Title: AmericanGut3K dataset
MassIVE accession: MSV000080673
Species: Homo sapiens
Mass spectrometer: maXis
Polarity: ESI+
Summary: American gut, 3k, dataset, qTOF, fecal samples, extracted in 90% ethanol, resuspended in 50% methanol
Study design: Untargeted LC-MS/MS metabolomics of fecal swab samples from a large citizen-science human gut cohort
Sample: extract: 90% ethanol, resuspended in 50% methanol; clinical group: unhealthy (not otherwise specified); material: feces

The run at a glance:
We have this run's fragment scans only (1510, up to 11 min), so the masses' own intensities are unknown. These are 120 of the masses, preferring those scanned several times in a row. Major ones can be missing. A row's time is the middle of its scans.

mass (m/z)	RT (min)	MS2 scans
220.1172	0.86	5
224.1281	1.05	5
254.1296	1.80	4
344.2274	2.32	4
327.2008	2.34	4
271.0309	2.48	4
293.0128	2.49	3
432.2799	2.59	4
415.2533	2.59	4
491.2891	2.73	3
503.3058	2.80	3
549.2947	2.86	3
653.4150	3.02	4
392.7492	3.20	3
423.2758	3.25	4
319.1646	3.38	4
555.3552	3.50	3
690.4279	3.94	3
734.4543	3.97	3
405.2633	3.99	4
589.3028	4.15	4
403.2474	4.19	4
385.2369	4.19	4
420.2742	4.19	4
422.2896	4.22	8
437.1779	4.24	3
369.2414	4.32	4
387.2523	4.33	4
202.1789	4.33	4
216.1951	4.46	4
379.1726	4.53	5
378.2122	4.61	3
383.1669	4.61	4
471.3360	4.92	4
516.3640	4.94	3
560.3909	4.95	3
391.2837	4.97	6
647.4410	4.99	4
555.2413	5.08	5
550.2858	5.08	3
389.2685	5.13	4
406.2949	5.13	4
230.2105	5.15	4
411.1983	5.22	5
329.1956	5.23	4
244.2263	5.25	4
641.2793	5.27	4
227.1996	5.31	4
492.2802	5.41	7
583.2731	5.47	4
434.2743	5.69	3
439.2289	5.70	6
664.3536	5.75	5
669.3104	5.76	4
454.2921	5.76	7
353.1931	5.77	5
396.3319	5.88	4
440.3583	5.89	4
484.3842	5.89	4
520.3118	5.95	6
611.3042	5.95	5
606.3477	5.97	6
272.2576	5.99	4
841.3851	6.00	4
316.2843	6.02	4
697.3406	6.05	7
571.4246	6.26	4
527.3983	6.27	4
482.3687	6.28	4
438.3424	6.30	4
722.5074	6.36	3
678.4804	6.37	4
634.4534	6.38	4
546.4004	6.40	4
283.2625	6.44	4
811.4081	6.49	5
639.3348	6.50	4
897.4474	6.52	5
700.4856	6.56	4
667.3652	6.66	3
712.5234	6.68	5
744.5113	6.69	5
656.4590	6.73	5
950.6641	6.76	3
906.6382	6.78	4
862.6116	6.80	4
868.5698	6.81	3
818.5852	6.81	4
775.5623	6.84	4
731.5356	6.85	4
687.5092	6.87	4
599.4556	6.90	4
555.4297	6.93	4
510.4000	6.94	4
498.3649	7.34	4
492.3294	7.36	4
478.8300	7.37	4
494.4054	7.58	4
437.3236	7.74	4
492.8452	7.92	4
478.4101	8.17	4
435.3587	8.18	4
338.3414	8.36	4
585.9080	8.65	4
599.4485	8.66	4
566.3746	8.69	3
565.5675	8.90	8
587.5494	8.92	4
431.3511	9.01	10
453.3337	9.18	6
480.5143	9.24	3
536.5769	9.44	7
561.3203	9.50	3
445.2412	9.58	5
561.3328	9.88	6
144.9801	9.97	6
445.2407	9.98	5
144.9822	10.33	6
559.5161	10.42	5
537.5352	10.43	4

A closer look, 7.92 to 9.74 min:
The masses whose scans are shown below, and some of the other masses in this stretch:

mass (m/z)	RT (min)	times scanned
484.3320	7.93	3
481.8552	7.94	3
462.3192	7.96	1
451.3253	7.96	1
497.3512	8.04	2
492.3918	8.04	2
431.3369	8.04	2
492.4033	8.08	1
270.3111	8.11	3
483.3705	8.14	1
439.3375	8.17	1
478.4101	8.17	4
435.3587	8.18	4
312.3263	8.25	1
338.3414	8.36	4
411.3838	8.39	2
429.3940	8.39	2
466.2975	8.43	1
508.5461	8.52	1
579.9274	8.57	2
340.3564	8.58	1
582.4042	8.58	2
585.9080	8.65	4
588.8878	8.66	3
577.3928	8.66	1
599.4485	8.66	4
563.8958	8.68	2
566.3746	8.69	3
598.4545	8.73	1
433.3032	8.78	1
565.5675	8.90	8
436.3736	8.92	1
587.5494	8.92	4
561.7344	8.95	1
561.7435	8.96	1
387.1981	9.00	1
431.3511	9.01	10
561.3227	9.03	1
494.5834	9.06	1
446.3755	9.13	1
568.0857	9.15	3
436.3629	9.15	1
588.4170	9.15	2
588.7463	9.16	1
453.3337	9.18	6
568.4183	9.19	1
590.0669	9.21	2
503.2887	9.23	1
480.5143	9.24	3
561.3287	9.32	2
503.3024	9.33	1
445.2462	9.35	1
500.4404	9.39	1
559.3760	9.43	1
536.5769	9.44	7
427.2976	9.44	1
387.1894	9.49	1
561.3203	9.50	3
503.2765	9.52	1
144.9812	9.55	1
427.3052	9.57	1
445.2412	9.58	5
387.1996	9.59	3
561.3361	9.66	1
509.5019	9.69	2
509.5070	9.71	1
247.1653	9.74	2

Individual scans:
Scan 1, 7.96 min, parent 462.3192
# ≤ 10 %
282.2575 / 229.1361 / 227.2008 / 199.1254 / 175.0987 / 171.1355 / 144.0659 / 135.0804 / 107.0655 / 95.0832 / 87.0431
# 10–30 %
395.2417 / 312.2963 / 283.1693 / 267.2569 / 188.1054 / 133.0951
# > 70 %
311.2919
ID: Tentative composition C27H44NO5+. This scan alone may not settle the call.
Structure candidates for C27H40O5 [M+NH4]+, most likely first: CC1CCC2(OC1)OC1CC3C4CCC5CC(O)CCC5(C)C4C(=O)C(=O)C3(C)C1C2C 0.10 | CC1COC2(OC3CC4C5CCC6CC(O)CCC6(C)C5CC(=O)C4(C)C3C2C)C(=O)C1 0.10 | CC1CCC2(OC1)OC1CC3C4CCC5=CC(O)C(O)CC5(C)C4CC(=O)C3(C)C1C2C 0.07 | Nummularogenin, CC1CCC2(OC1)OC1CC3C4CCC5CC(O)C(=O)CC5(C)C4CC(=O)C3(C)C1C2C 0.06 | Kammogenin, CC1CCC2(OC1)OC1CC3C4CC=C5CC(O)C(O)CC5(C)C4CC(=O)C3(C)C1C2C 0.03 | something else 0.64
Peak formulas, by exact mass: 311.2919 C20H39O2+ | 227.2008 C14H27O2+ | 188.1054 C12H14NO+ | 135.0804 C9H11O+ | 87.0431 C4H7O2+

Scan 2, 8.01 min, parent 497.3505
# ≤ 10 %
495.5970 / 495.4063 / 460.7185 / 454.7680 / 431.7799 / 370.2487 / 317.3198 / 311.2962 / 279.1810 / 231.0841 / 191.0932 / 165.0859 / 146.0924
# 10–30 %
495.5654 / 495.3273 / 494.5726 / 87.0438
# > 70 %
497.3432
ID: Tentative composition C28H49O7+. This scan alone may not settle the call.

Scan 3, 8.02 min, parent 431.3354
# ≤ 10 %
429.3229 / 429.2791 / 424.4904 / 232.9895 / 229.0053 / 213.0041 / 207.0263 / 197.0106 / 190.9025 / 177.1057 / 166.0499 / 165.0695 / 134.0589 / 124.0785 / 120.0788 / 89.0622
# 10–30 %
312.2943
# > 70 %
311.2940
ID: Ion C24H47O6+, likely [M+H]+ of C24H46O6; structure open.
Structure candidates for C24H46O6 [M+H]+, most likely first: 2-[2-(2-octadecanoyloxyethoxy)ethoxy]acetic acid, CCCCCCCCCCCCCCCCCC(=O)OCCOCCOCC(=O)O 0.48 | Sorbitan stearate, CCCCCCCCCCCCCCCCCC(=O)OCC(O)C1OCC(O)C1O 0.05 | something else 0.47
Peak formulas, by exact mass: 311.2940 C20H39O2+

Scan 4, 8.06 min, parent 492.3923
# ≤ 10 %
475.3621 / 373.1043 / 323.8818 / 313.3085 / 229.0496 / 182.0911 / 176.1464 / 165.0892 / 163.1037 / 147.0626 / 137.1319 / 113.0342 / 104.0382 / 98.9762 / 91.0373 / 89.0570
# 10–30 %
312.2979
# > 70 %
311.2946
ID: Likely 2-[2-[2-(2-octadecanoyloxyethoxy)ethoxy]ethoxy]acetic acid, CCCCCCCCCCCCCCCCCC(=O)OCCOCCOCCOCC(=O)O or a close isomer (C26H50O7, [M+NH4]+).
Peak formulas, by exact mass: 475.3621 C26H51O7+ (loss of NH3) | 311.2946 C20H39O2+

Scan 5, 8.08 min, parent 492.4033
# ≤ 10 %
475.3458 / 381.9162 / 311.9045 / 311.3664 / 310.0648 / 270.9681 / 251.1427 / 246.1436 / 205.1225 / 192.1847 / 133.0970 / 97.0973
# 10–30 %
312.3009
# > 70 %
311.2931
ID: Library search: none. Ranked ion formulas (unconfirmed): C30H54NO4+, score 0.45.

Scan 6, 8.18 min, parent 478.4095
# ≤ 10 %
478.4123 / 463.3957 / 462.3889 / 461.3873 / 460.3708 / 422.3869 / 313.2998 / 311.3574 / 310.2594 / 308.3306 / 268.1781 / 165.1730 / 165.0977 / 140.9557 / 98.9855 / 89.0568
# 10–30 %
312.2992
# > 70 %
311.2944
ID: Composition C26H56NO6+; not identified further. Much of the strong signal is not assigned to this ion.

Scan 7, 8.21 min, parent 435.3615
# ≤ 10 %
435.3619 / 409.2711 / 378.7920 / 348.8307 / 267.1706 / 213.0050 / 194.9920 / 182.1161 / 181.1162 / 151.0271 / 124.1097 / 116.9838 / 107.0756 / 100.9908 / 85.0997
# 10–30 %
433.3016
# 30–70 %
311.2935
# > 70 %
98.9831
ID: Tentative composition C24H52O4P+.
Structure candidates for C24H51O4P [M+H]+, most likely first: didodecyl hydrogen phosphate, CCCCCCCCCCCCOP(=O)(O)OCCCCCCCCCCCC 0.49 | something else 0.51
Peak formulas, by exact mass: 435.3619 C24H52O4P+ precursor | 267.1706 C12H28O4P+ | 98.9831 H4O4P+

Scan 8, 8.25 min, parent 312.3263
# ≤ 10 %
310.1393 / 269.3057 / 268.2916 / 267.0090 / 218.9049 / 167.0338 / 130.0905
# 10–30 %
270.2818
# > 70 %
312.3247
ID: Tentative composition C20H42NO+.

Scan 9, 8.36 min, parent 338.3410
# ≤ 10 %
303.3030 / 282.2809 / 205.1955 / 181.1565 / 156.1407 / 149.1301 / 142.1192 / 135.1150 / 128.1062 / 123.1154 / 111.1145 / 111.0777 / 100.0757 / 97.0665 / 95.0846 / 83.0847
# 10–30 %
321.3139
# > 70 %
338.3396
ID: Composition C22H44NO+; not identified further. This scan alone may not settle the call.

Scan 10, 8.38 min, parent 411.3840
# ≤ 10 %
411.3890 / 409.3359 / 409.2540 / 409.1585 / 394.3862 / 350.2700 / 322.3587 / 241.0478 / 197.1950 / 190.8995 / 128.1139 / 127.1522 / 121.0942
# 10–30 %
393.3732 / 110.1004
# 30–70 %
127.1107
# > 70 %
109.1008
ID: Composition C26H51O3+; not identified further. This scan alone may not settle the call.
Structure candidates for C26H50O3 [M+H]+, most likely first: 4-(oxolan-2-yl)butan-2-yl octadecanoate, CCCCCCCCCCCCCCCCCC(=O)OC(C)CCC1CCCO1 0.10 | 6-(oxiran-2-yl)hexyl octadecanoate, CCCCCCCCCCCCCCCCCC(=O)OCCCCCCC1CO1 0.03 | something else 0.87
Peak formulas, by exact mass: 393.3732 C26H49O2+ (loss of H2O) | 127.1107 C8H15O+ | 109.1008 C8H13+

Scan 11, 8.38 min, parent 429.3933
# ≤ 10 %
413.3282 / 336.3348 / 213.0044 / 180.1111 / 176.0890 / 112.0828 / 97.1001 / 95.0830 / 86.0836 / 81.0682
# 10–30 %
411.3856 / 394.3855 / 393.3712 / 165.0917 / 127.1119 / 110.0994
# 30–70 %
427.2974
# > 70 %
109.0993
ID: Composition C26H53O4+; not identified further. This scan alone may not settle the call. Much of the strong signal is not assigned to this ion.

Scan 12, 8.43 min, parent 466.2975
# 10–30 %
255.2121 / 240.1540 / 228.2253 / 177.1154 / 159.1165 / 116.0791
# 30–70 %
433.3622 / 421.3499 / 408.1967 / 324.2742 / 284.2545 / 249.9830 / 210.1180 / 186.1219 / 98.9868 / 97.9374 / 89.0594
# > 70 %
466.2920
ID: Composition C26H44NO4S+; not identified further. This scan alone may not settle the call.

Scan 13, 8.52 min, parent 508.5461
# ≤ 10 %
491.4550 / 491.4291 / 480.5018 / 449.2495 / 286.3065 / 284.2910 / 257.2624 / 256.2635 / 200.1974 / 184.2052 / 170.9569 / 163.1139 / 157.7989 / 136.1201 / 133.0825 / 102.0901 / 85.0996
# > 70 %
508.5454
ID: Tentative composition C34H70NO+. This scan alone may not settle the call.

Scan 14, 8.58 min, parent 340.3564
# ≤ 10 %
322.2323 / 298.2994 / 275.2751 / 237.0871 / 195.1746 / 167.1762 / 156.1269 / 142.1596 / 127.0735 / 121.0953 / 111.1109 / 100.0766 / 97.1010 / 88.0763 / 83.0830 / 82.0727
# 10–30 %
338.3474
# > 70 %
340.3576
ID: Composition C22H46NO+; not identified further. This scan alone may not settle the call.

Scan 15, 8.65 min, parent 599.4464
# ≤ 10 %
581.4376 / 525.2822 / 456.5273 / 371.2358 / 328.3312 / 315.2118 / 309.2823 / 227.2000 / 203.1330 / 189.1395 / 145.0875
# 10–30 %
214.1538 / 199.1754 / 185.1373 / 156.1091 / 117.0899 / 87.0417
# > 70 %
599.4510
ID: Tentative composition C32H64NaO8+. This scan alone may not settle the call.

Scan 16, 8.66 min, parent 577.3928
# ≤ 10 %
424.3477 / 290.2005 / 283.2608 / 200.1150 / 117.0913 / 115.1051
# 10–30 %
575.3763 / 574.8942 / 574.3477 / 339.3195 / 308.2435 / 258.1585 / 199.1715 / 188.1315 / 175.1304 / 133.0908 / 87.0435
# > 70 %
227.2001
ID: Tentative composition C30H57O10+. This scan alone may not settle the call.

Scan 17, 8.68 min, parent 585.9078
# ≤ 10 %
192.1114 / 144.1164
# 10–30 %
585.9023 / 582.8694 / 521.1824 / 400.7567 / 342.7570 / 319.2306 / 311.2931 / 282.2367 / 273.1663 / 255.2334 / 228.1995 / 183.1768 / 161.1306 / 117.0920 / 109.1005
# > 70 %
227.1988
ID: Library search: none. No confident formula. Low-mass fragments fit 109.1005 C8H13+.

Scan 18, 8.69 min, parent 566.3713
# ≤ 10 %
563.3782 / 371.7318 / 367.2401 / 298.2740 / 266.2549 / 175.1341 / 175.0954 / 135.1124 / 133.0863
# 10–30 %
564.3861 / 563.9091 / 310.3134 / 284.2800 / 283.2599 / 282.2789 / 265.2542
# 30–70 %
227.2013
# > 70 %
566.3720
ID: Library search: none. No confident formula. Low-mass fragments fit 135.1124 C5H15N2O2+, 133.0863 C6H13O3+. Often a marker: 133.0863 (polyethylene glycol unit); isomers are possible.

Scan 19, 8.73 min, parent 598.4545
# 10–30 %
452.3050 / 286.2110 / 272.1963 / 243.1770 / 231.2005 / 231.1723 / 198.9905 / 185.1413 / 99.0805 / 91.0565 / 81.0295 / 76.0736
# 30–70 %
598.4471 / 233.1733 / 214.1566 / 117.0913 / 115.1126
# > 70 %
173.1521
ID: Tentative composition C30H64NO10+. This scan alone may not settle the call.

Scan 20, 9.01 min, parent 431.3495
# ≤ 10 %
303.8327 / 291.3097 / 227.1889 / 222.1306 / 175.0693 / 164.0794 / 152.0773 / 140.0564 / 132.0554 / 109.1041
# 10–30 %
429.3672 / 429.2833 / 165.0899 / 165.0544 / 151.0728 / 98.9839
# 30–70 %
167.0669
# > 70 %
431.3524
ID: Tentative composition C28H47O3+. This scan alone may not settle the call.

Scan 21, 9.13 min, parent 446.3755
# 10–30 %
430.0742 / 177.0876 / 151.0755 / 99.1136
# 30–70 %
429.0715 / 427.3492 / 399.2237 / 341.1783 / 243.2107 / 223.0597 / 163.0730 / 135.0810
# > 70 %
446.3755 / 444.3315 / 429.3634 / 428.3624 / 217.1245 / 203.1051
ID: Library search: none. No confident formula. Losses from the precursor: H2O to 428.3624. Low-mass fragments fit 135.0810 C9H11O+.

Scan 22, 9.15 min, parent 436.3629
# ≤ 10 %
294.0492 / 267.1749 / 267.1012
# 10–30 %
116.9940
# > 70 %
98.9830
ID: [M+H]+ of C24H51O4P; a weak lead is Tris(2-ethylhexyl)phosphate, CCCCC(CC)COP(=O)(OCC(CC)CCCC)OCC(CC)CCCC or something close to it. Likely class: Organic phosphoric acids and derivatives. The selected precursor is its M+1 isotope peak.

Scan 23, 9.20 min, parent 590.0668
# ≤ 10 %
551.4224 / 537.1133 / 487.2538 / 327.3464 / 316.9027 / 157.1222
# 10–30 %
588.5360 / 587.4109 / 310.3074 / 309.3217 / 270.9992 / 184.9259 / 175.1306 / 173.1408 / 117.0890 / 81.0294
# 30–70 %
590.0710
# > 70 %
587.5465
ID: Reads as inorganic or metal-containing ion. This scan alone may not settle the call.

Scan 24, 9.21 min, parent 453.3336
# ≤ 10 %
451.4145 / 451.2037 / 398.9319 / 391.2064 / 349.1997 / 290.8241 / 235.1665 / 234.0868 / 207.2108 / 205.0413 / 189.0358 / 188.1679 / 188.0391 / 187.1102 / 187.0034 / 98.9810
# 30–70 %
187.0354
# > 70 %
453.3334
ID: Tentative composition C30H45O3+. This scan alone may not settle the call.

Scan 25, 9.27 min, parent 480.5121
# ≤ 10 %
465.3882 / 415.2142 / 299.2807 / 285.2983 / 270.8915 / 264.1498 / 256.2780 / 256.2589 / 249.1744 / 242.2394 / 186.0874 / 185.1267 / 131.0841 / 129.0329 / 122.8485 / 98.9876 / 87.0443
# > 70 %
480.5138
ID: Tentative composition C32H66NO+. This scan alone may not settle the call.

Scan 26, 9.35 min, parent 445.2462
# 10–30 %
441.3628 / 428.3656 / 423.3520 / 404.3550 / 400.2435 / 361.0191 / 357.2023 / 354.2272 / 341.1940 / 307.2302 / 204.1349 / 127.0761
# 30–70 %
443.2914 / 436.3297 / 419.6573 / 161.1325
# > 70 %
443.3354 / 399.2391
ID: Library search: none. No confident formula. Losses from the precursor: CH2O2 to 399.2391. Low-mass fragments fit 161.1325 C12H17+, 127.0761 C7H11O2+.

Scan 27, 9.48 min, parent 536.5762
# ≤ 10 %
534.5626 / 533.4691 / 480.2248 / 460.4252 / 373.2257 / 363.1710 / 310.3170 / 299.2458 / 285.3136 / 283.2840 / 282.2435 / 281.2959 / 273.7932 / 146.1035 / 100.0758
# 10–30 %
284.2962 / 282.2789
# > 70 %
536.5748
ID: Tentative composition C36H74NO+.

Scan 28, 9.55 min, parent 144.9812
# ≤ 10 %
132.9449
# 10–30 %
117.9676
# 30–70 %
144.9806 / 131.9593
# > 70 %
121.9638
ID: Reads as inorganic or metal-containing ion.

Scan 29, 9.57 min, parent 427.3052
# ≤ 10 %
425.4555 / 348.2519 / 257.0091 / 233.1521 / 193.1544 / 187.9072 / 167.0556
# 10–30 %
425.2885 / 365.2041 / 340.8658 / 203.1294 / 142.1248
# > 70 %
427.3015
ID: Tentative composition C22H44NaO6+. This scan alone may not settle the call.

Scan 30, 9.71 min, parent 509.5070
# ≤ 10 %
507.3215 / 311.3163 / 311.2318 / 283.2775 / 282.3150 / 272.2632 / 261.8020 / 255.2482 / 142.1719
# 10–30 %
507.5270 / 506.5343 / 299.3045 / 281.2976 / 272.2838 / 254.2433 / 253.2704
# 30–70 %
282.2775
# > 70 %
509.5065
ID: Tentative composition C32H65N2O2+. This scan alone may not settle the call.

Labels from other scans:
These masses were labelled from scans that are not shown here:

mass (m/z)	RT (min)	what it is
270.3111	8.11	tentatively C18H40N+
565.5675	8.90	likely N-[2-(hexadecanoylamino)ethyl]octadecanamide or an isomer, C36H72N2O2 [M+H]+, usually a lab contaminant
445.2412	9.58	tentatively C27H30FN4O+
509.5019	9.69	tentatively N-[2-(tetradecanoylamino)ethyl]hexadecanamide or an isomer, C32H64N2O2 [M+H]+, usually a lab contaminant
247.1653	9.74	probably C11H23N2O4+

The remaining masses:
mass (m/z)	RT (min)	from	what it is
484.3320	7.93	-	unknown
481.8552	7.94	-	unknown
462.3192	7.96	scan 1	tentatively C27H44NO5+
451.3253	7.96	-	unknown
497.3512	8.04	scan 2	tentatively C28H49O7+
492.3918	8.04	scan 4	likely 2-[2-[2-(2-octadecanoyloxyethoxy)ethoxy]ethoxy]acetic acid or an isomer, C26H50O7 [M+NH4]+, usually a lab contaminant
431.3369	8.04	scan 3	probably C24H46O6 [M+H]+
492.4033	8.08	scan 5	unknown
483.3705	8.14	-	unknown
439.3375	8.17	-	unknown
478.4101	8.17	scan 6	probably C26H56NO6+ (the spectrum may be mixed)
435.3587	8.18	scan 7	tentatively C24H52O4P+
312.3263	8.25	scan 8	tentatively C20H42NO+
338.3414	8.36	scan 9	probably C22H44NO+
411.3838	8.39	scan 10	probably C26H51O3+
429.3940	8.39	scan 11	probably C26H53O4+ (the spectrum may be mixed)
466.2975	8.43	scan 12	probably C26H44NO4S+
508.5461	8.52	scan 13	tentatively C34H70NO+
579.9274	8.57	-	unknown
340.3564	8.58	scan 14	probably C22H46NO+
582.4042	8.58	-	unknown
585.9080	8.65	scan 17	unknown
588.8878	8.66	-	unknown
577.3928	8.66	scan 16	tentatively C30H57O10+
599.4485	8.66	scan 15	tentatively C32H64NaO8+
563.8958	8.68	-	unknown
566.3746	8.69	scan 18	unknown
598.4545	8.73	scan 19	tentatively C30H64NO10+
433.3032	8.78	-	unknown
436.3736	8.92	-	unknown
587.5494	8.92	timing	probably [M+Na]+ of the molecule that gives 565.5675 (likely N-[2-(hexadecanoylamino)ethyl]octadecanamide or an isomer), usually a lab contaminant
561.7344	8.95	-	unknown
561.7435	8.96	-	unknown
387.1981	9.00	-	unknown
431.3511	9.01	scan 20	tentatively C28H47O3+
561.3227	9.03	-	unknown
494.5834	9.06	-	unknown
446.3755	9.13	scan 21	unknown
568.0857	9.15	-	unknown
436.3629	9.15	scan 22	perhaps an isotope peak of C24H52O4P+
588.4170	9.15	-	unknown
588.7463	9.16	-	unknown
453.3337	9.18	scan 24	tentatively C30H45O3+
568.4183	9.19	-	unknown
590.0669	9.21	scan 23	probably an inorganic or metal-containing ion
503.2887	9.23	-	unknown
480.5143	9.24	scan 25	tentatively C32H66NO+
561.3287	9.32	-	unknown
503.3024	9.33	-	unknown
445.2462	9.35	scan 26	unknown
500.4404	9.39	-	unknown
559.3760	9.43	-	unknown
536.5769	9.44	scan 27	tentatively C36H74NO+
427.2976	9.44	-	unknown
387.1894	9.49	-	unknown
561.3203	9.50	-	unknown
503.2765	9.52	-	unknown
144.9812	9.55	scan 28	probably an inorganic or metal-containing ion
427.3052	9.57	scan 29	tentatively C22H44NaO6+
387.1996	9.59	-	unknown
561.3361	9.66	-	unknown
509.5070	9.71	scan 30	tentatively C32H65N2O2+

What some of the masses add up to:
- At 8.90 min, 2 masses probably come from one molecule, likely N-[2-(hexadecanoylamino)ethyl]octadecanamide or an isomer (C36H72N2O2), usually a lab contaminant: 565.5675 [M+H]+ and 587.5494 [M+Na]+.